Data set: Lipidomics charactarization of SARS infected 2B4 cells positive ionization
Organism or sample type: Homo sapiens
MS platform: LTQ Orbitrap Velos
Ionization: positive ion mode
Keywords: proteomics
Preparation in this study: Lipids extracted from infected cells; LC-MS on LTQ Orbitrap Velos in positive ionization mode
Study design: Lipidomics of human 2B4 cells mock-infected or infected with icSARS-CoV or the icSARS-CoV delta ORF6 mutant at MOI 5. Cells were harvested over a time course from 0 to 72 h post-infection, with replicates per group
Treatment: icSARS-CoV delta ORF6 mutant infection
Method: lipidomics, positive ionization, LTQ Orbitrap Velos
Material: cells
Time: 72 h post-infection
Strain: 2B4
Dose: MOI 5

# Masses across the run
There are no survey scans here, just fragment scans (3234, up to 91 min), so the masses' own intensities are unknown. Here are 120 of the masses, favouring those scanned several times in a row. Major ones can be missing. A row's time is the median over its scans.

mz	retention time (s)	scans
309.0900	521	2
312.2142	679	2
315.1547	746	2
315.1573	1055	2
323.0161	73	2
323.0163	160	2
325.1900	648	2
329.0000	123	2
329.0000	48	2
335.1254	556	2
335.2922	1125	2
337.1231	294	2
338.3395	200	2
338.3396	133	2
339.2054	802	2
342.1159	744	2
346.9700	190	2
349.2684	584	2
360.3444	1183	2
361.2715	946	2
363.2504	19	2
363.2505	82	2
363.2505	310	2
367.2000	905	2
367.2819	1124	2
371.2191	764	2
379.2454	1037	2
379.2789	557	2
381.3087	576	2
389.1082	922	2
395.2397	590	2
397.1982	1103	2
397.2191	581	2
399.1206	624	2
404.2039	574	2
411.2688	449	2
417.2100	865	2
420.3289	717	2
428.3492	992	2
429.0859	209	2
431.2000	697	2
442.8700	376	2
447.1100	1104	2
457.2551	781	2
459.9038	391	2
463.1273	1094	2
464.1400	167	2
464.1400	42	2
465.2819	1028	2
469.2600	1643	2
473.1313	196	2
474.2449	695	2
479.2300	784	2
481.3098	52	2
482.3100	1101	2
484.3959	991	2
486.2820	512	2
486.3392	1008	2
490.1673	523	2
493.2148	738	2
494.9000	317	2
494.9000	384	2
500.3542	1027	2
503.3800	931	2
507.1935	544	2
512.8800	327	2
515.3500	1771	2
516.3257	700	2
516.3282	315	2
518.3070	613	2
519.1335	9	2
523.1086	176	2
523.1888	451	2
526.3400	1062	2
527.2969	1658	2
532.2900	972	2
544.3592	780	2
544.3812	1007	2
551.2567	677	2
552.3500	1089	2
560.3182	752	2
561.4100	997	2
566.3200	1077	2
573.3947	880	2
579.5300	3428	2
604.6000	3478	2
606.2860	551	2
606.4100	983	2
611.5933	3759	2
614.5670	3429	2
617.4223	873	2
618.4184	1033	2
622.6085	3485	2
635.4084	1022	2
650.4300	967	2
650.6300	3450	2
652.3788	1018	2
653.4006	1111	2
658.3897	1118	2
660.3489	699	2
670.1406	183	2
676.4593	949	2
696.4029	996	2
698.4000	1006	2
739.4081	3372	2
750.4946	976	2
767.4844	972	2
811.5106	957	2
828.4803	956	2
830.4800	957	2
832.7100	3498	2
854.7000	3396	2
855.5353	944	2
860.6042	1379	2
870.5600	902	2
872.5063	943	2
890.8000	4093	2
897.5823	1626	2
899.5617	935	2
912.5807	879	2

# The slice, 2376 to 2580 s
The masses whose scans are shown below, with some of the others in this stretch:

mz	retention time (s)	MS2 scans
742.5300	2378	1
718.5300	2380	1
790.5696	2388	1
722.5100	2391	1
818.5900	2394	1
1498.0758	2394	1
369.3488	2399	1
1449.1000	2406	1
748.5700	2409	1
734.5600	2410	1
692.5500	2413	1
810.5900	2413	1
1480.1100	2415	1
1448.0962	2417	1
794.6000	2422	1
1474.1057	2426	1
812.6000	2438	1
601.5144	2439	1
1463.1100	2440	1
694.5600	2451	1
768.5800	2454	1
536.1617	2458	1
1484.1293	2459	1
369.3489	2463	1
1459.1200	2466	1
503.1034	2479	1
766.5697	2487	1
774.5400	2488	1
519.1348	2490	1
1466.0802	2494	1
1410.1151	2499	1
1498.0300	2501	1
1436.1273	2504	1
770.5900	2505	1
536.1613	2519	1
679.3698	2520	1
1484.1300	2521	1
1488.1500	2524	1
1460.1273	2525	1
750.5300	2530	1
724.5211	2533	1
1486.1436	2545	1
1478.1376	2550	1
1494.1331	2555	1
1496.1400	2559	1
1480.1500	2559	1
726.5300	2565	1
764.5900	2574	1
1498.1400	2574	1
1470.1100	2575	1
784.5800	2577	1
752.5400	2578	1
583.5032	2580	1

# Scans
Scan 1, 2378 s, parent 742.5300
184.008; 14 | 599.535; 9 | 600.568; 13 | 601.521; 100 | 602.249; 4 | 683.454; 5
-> Ion formula probably C39H78NNaO8P+. A better scan would help confirm this.
Peak formulas, by exact mass: 599.535 = C38H72NaO3+; 600.568 = C38H75NNaO2+; 601.521 = C37H70NaO4+; 683.454 = C36H69NaO8P+

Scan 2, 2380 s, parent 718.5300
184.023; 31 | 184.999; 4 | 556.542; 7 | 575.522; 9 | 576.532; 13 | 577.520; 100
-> Tentative formulas, best first: C39H77NO8P+, score 0.16.

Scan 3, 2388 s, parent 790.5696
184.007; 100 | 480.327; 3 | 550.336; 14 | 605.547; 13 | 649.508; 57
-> Ion formula probably C46H81NO7P+. A better scan would help confirm this.
Peak formulas, by exact mass: 605.547 = C39H73O4+

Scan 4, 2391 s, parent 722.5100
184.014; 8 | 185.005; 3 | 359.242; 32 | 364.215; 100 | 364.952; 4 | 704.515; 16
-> Ion formula probably C41H73NO7P+. A better scan would help confirm this.
Peak formulas, by exact mass: 184.014 = C7H7NO3P+

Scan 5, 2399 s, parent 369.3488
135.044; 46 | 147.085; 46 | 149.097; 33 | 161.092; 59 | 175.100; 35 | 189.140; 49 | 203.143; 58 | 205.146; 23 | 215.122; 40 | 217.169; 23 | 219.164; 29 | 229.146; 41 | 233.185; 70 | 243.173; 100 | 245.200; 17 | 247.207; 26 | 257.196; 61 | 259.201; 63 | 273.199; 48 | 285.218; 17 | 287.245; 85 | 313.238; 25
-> Ion formula probably C27H45+. A better scan would help confirm this. Some main peaks are unassigned, so the spectrum may be mixed.

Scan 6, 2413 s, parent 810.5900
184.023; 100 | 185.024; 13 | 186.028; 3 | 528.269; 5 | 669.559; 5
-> Ion formula probably C46H85NO8P+.
Peak formulas, by exact mass: 184.023 = C7H6NO5+; 528.269 = C26H43NO8P+

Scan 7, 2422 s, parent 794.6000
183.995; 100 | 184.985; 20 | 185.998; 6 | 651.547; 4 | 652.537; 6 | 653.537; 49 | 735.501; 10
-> Ion formula probably C46H85NO7P+. A better scan would help confirm this.
Peak formulas, by exact mass: 184.985 = C3H6O7P+; 652.537 = C39H75NO4P+

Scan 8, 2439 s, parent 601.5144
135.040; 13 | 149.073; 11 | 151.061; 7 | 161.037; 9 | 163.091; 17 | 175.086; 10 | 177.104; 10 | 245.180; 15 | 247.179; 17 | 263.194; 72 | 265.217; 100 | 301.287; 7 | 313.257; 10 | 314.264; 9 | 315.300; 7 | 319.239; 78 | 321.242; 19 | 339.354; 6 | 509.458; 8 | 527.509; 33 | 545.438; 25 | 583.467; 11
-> Ion formula probably C39H69O4+. A better scan would help confirm this.

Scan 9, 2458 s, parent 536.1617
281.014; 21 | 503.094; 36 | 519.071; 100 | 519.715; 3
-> Likely siloxane background ion. A better scan would help confirm this.

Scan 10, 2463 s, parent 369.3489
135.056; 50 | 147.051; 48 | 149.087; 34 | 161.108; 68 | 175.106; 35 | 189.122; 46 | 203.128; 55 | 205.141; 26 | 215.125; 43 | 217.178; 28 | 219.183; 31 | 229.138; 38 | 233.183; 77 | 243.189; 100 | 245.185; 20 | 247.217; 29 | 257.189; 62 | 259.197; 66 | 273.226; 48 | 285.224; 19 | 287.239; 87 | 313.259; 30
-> The ion is C27H45+. A better scan would help confirm this. Some main peaks are unassigned, so the spectrum may be mixed.

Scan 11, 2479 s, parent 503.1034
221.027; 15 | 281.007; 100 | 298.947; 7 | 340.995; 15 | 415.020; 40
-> Likely siloxane background ion. A better scan would help confirm this.

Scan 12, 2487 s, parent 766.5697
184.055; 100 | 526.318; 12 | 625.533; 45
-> Ion formula probably C44H81NO7P+. A better scan would help confirm this. Some main peaks are unassigned, so the spectrum may be mixed.

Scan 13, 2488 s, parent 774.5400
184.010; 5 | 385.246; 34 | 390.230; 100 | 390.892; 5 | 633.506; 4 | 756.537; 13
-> Ion formula probably C45H77NO7P+. Class: Glycerophospholipids. A better scan would help confirm this.
Peak formulas, by exact mass: 385.246 = C21H38O4P+; 756.537 = C45H75NO6P+

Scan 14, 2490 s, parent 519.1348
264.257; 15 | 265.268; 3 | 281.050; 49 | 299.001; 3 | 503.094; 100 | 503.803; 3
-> Likely siloxane background ion. A better scan would help confirm this.

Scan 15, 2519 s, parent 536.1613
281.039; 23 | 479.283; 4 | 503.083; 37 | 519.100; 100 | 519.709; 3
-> Likely siloxane background ion. A better scan would help confirm this.

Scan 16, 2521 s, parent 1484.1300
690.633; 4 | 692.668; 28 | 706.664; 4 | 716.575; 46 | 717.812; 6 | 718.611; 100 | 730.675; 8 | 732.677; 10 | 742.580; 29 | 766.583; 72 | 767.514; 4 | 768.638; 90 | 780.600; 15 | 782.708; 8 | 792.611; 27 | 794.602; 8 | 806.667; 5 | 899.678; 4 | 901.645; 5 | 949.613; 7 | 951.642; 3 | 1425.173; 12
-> Ion formula probably C84H161N2O14P2+. Another ion of the same compound would help confirm this. Some main peaks are unassigned, so the spectrum may be mixed.

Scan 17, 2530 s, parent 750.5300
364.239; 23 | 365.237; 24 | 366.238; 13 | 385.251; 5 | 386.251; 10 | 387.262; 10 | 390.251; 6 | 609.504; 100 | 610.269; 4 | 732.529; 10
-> Ion formula probably C43H77NO7P+. A better scan would help confirm this.

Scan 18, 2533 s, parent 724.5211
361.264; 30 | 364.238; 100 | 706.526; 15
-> Ion formula probably C41H75NO7P+. A better scan would help confirm this.

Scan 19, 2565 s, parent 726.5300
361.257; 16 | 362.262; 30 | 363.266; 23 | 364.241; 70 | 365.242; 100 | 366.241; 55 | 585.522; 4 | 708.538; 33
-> Ion formula probably C41H75NO7P+. What was isolated is the M+2 isotope of that ion.

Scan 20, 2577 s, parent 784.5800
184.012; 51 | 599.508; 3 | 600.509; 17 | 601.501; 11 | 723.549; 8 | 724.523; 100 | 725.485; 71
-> Ion C44H83NO8P+, likely [M+H]+ of C44H82NO8P; structure open. A better scan would help confirm this.
Peak formulas, by exact mass: 724.523 = C41H75NO7P+

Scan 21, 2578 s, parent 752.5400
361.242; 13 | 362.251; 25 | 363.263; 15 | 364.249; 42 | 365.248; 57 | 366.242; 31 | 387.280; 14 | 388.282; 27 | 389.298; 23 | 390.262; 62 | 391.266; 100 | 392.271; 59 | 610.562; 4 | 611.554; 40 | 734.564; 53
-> Tentative formulas, best first: C39H79NO10P+, score 0.25.

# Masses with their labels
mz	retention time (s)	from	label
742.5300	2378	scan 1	tentatively C39H78NNaO8P+
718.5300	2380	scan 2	unassigned
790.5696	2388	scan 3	tentatively C46H81NO7P+
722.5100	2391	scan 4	tentatively C41H73NO7P+
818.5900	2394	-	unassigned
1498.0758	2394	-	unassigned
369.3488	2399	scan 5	tentatively C27H45+ (the spectrum may be mixed)
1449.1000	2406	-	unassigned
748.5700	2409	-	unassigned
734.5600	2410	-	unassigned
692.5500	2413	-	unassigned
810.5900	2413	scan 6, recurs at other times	tentatively C46H85NO8P+ (perhaps background, or a peak's tail)
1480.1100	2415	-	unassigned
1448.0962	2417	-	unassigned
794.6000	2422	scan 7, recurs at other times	tentatively C46H85NO7P+ (perhaps background, or a peak's tail)
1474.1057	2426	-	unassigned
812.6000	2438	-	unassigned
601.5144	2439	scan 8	tentatively C39H69O4+
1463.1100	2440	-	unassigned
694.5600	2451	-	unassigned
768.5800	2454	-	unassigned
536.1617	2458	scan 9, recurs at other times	probably a siloxane background ion (perhaps background, or a peak's tail)
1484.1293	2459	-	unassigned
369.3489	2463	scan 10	probably C27H45+ (the spectrum may be mixed)
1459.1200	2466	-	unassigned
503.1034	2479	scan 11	probably a siloxane background ion
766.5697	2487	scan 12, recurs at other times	tentatively C44H81NO7P+ (the spectrum may be mixed) (perhaps background, or a peak's tail)
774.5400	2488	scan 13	tentatively C45H77NO7P+
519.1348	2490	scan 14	probably a siloxane background ion
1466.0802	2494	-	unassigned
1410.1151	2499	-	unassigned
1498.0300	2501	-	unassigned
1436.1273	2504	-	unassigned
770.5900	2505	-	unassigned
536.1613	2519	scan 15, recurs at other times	probably a siloxane background ion (perhaps background, or a peak's tail)
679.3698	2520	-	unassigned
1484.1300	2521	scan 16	tentatively C84H161N2O14P2+ (the spectrum may be mixed)
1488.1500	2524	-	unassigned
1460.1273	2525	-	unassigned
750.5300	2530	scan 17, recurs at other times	tentatively C43H77NO7P+ (perhaps background, or a peak's tail)
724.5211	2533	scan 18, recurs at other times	tentatively C41H75NO7P+ (perhaps background, or a peak's tail)
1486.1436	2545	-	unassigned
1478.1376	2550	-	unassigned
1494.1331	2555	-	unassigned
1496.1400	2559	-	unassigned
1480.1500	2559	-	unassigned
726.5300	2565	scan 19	perhaps an isotope peak of C41H75NO7P+
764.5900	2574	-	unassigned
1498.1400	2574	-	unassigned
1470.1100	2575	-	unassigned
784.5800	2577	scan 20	probably C44H82NO8P [M+H]+
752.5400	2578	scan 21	unassigned
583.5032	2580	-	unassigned